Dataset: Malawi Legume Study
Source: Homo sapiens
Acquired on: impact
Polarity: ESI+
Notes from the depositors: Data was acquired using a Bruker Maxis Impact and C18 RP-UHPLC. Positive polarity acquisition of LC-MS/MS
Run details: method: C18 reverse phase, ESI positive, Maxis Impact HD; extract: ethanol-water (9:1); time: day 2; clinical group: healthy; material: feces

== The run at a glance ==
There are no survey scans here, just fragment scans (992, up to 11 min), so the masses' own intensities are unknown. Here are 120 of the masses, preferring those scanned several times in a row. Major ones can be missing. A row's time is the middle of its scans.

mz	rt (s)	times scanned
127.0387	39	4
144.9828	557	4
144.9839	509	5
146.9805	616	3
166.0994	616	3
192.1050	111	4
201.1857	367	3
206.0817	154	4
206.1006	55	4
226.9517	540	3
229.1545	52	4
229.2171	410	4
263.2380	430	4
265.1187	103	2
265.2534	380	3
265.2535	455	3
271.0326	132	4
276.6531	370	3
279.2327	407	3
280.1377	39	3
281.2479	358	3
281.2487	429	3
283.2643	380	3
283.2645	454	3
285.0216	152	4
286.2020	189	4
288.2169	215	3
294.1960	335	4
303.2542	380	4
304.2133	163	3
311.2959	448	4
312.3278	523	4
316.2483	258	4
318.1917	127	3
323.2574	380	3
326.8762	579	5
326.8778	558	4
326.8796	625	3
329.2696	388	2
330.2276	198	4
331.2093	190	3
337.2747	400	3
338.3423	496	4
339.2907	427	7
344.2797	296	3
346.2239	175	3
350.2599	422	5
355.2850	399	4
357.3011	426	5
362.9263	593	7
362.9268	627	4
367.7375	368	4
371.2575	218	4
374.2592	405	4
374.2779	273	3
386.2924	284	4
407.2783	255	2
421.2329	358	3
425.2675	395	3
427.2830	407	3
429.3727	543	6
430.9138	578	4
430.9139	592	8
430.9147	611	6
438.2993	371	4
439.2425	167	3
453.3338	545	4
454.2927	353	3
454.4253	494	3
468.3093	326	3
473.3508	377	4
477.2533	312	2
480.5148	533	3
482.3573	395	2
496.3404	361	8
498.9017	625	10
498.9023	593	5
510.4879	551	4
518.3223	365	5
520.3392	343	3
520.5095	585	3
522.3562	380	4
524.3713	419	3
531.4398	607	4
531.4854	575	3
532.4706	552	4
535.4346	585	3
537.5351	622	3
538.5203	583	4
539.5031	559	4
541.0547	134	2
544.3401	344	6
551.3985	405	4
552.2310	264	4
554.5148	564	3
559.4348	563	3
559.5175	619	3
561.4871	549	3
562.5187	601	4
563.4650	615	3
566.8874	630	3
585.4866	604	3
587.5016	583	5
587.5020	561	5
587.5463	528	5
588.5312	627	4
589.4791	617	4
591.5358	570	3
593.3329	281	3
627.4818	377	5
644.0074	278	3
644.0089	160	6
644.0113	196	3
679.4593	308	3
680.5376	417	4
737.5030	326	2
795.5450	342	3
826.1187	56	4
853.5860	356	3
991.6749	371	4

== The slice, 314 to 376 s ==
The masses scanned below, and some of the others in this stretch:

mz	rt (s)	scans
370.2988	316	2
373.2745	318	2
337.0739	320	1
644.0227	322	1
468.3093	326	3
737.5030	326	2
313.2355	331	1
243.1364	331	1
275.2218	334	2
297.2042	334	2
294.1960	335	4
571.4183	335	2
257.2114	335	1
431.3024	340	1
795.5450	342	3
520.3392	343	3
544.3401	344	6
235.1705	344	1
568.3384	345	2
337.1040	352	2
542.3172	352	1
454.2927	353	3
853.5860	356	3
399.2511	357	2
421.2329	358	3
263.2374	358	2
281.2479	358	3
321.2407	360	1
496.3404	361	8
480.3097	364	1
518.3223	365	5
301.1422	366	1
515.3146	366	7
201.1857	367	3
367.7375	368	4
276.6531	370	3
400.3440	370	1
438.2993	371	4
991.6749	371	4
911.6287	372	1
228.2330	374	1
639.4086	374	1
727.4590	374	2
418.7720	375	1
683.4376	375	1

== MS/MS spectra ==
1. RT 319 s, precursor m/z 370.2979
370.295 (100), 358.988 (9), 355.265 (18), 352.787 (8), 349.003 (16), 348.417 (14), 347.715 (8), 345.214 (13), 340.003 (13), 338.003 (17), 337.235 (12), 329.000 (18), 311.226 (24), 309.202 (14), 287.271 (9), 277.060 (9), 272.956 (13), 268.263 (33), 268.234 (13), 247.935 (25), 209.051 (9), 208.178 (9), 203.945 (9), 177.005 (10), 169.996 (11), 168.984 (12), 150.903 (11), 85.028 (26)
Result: Tentative composition C21H40NO4+. This scan alone may not settle the call. Some main peaks are unassigned, so the spectrum may be mixed.

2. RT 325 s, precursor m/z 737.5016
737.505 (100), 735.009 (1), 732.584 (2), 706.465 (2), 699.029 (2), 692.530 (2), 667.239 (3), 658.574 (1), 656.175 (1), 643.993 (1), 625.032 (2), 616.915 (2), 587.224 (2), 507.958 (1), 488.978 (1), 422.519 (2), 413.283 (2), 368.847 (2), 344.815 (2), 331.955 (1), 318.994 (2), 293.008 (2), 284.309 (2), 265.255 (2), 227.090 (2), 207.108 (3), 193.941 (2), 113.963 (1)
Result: Ion formula C36H74NaO13+; adduct and structure open. Another ion of the same compound would help confirm this.

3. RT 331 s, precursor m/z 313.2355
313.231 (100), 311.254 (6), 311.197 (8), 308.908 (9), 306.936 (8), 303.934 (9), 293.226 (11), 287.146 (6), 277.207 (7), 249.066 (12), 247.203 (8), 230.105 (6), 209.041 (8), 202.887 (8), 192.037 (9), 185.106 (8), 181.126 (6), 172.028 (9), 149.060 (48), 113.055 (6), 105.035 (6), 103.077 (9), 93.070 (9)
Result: Fragments with one fitting formula: 103.077 C5H11O2+, 93.070 C7H9+. No formula scored well. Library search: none.

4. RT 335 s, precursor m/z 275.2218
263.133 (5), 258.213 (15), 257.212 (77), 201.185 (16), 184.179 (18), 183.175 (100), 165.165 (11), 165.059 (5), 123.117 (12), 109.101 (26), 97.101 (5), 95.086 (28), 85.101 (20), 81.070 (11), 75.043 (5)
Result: Probably MG 12:0, C15H30O4, as [M+H]+.
Annotated peaks: 75.043 C3H7O2+ | 81.070 C6H9+ | 85.101 C6H13+ | 95.086 C7H11+ | 97.101 C7H13+ | 109.101 C8H13+ | 123.117 C9H15+ | 165.165 C12H21+ | 183.175 C12H23O+ (C3H8O3 lost) | 201.185 C12H25O2+ (C3H6O2 lost) | 257.212 C15H29O3+ (H2O lost)

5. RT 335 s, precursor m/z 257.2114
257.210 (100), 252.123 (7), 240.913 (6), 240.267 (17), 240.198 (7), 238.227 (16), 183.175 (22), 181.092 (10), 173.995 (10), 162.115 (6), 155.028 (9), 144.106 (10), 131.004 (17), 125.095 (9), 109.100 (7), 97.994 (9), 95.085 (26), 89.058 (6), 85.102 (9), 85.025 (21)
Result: C15H29O3+; most likely C15H28O3 as [M+H]+. No structure assigned.

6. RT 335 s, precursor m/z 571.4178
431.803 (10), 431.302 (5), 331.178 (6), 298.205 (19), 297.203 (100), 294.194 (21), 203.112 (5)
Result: Elutes with scan 4, and together they fit one molecule, C15H30O4, as [M+H]+ there and [2M+Na]+ here. So this ion is probably C30H60NaO8+.
Annotated peaks: 297.203 C15H30NaO4+ | 431.302 C23H43O7+

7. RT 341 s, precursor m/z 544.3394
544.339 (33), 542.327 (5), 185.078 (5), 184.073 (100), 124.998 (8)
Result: Tentatively the lipid LPC 20:4 (C28H50NO7P, [M+H]+). This scan alone may not settle the call.
Annotated peaks: 184.073 C5H15NO4P+ | 544.339 precursor

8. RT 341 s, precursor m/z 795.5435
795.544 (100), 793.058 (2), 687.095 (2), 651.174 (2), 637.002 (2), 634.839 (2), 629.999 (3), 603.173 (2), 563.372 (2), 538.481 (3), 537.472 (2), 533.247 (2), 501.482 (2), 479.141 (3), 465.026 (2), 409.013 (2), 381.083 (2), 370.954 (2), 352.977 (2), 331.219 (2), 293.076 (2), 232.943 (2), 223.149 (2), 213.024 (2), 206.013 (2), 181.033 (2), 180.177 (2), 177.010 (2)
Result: Ion formula C39H80NaO14+; adduct and structure open. Another ion of the same compound would help confirm this.

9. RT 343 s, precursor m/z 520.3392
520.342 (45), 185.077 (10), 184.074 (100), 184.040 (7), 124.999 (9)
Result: Tentatively the lipid LPC 18:2 (C26H50NO7P, [M+H]+).
Annotated peaks: 124.999 C2H6O4P+ | 184.040 C11H6NO2+ | 184.074 C5H15NO4P+ | 520.342 precursor

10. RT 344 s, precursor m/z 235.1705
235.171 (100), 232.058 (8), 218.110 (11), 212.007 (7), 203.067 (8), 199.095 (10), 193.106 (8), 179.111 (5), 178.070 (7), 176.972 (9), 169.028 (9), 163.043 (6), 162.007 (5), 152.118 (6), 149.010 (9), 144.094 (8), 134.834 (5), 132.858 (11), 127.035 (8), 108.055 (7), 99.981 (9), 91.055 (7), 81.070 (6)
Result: Tentative composition C15H23O2+. This scan alone may not settle the call.

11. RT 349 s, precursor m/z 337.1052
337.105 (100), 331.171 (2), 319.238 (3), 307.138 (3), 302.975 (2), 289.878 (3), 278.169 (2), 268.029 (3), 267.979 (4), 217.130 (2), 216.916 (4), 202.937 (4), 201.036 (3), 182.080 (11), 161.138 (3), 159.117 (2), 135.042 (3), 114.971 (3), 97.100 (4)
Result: Fragments with one fitting formula: 159.117 C12H15+, 97.100 C7H13+. No formula scored well. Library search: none.

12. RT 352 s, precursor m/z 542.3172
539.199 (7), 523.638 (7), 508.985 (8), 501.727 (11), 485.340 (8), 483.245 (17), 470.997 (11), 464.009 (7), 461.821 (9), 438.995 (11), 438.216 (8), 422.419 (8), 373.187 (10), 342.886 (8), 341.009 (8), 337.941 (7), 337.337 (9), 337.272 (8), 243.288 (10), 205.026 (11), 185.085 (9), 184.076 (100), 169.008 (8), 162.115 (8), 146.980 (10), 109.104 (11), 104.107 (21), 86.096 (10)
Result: Ion formula C26H50NNaO7P+; adduct and structure open. This scan alone may not settle the call.
Annotated peaks: 86.096 C5H12N+ | 104.107 C5H14NO+ | 184.076 C12H10NO+ | 483.245 C23H41NaO7P+ (C3H9N lost)

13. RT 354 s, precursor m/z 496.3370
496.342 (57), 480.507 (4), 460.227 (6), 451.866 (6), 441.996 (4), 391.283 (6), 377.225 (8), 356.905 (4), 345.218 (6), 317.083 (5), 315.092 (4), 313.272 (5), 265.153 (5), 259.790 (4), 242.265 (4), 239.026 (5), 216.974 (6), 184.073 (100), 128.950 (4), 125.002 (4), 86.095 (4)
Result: Ion formula C24H51NO7P+; adduct and structure open. This scan alone may not settle the call.
Annotated peaks: 86.095 C5H12N+ | 184.073 C5H15NO4P+ | 313.272 C19H37O3+ | 391.283 C24H39O4+ | 496.342 precursor

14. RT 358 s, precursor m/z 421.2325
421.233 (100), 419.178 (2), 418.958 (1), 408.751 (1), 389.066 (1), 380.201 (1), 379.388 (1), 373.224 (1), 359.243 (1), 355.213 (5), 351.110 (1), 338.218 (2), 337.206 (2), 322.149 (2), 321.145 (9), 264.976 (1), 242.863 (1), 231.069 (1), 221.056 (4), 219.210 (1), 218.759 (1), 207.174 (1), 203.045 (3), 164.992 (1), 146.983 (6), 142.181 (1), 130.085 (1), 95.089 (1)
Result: Tentatively Tri(butoxyethyl)phosphate, CCCCOCCOP(=O)(OCCOCCCC)OCCOCCCC (C18H39O7P, [M+Na]+).

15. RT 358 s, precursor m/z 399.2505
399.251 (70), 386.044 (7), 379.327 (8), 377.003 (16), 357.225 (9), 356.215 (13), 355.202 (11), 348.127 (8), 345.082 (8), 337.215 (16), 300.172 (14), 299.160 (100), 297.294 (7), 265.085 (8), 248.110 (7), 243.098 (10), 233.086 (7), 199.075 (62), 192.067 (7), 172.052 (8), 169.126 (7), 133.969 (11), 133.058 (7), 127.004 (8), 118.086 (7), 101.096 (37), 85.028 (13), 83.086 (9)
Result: Appears at about the same time as scan 14, and together they fit one molecule, C18H39O7P, as [M+Na]+ there and [M+H]+ here. [M+H]+ of C18H39O7P; a weak lead is Tri(butoxyethyl)phosphate, CCCCOCCOP(=O)(OCCOCCCC)OCCOCCCC or something close to it.
Annotated peaks: 83.086 C6H11+ | 85.028 C4H5O2+ | 101.096 C6H13O+ | 243.098 C8H20O6P+ | 299.160 C12H28O6P+ | 337.215 C16H34O5P+ (C2H6O2 lost) | 399.251 precursor
Ranked candidates for C18H39O7P [M+H]+: Tri(butoxyethyl)phosphate, CCCCOCCOP(=O)(OCCOCCCC)OCCOCCCC: 57% | tris[1-(2-methylpropoxy)ethyl] phosphate, CC(C)COC(C)OP(=O)(OC(C)OCC(C)C)OC(C)OCC(C)C: 11% | something else: 32%

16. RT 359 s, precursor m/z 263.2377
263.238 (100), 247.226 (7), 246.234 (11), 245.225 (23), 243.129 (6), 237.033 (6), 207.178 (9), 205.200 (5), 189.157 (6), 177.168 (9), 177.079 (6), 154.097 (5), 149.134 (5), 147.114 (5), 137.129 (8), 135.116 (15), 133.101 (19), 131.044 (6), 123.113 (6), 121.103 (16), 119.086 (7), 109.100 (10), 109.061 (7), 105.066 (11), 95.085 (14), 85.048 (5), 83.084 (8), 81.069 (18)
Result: Ion formula C18H31O+; adduct and structure open.

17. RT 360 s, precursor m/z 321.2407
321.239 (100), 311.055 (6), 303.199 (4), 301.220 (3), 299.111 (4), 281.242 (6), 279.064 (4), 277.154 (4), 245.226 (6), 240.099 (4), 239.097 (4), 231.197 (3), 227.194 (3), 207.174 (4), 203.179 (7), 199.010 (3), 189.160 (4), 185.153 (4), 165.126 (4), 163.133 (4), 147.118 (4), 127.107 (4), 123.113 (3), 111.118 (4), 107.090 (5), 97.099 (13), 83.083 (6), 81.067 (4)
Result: Fragments with one fitting formula: 163.133 C8H19O3+, 147.118 C11H15+, 111.118 C8H15+. No formula scored well. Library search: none.

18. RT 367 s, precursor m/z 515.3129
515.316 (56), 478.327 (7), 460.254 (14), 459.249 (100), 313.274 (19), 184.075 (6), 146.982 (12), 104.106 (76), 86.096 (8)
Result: Neutral losses: C4H8 to 459.249. Fragments with one fitting formula: 104.106 C5H14NO+, 86.096 C5H12N+. Often a marker: 104.106 (choline); isomers are possible. No formula scored well. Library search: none.

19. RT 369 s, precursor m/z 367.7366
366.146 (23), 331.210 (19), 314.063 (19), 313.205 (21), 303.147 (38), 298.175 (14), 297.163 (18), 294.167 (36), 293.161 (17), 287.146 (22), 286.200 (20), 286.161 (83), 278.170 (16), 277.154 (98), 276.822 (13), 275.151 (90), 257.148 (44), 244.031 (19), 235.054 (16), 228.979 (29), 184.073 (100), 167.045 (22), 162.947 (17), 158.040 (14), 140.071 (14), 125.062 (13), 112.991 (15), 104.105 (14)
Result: Fragments with one fitting formula: 140.071 C7H10NO2+. No formula scored well. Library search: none.

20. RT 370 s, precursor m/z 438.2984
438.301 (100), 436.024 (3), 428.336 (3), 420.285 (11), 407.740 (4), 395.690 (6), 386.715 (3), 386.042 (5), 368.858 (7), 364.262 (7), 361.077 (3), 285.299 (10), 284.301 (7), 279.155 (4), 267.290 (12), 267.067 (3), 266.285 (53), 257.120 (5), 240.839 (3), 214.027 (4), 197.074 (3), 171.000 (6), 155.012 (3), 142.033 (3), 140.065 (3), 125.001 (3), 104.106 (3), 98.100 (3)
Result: Tentatively the lipid LPE O-16:1 (C21H44NO6P, [M+H]+).
Annotated peaks: 104.106 C5H14NO+ | 125.001 C2H6O4P+ | 266.285 C18H36N+ | 364.262 C18H39NO4P+ (C3H6O2 lost) | 420.285 C21H43NO5P+ (H2O lost) | 438.301 precursor

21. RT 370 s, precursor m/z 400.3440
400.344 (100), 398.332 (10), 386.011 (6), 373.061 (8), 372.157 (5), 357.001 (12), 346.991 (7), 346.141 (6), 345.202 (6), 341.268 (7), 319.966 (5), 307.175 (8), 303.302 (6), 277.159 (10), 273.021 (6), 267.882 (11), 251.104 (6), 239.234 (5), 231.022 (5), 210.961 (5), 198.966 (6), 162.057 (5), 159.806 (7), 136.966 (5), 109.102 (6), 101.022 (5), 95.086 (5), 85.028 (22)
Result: Tentative composition C23H46NO4+.

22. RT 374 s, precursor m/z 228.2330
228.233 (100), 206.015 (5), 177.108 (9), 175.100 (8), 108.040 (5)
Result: Tentative composition C14H30NO+. This scan alone may not settle the call.

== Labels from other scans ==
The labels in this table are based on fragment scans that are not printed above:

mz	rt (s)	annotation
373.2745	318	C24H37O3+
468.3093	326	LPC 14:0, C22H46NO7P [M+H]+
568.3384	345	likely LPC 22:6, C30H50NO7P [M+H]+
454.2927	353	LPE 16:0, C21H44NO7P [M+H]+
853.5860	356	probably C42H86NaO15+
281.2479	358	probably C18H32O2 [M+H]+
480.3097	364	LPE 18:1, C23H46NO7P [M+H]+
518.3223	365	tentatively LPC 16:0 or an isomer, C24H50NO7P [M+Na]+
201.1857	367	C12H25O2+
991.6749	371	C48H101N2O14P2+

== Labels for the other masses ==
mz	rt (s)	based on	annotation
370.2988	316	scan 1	tentatively C21H40NO4+ (the spectrum may be mixed)
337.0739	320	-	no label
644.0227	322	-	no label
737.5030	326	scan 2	probably C36H74NaO13+
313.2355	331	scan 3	no label
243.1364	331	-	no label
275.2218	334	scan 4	likely MG 12:0, C15H30O4 [M+H]+
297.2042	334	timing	probably [M+Na]+ of the molecule that gives 275.2218 (likely MG 12:0)
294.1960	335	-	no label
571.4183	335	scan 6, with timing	probably [2M+Na]+ of the molecule that gives 275.2218 (likely MG 12:0)
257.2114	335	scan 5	probably C15H28O3 [M+H]+
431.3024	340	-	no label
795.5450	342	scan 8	probably C39H80NaO14+
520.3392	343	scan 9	tentatively LPC 18:2, C26H50NO7P [M+H]+
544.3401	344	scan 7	tentatively LPC 20:4, C28H50NO7P [M+H]+
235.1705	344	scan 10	tentatively C15H23O2+
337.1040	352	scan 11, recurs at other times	no label (perhaps background, or a peak's tail)
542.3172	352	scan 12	probably C26H50NNaO7P+
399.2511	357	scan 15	tentatively Tri(butoxyethyl)phosphate or an isomer, C18H39O7P [M+H]+, usually a lab contaminant
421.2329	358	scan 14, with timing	probably [M+Na]+ of the molecule that gives 399.2511 (tentatively Tri(butoxyethyl)phosphate or an isomer), usually a lab contaminant
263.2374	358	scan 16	probably C18H31O+
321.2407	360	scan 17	no label
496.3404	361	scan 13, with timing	probably [M+H]+ of the molecule that gives 518.3223 (tentatively LPC 16:0 or an isomer)
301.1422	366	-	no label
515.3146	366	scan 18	no label
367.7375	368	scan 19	no label
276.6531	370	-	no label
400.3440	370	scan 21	tentatively C23H46NO4+
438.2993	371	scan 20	tentatively LPE O-16:1, C21H44NO6P [M+H]+
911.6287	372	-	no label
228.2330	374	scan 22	tentatively C14H30NO+
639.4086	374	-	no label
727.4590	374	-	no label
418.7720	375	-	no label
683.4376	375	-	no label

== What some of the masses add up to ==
- At 334 s, 3 masses probably come from one molecule, likely MG 12:0 (C15H30O4): 275.2218 [M+H]+, 297.2042 [M+Na]+ and 571.4183 [2M+Na]+.
- At 357 s, 2 masses probably come from one molecule, tentatively Tri(butoxyethyl)phosphate or an isomer (C18H39O7P), usually a lab contaminant: 399.2511 [M+H]+ and 421.2329 [M+Na]+.
- At 365 s, 2 masses probably come from one molecule, tentatively LPC 16:0 or an isomer (C24H50NO7P): 518.3223 [M+Na]+ and 496.3404 [M+H]+.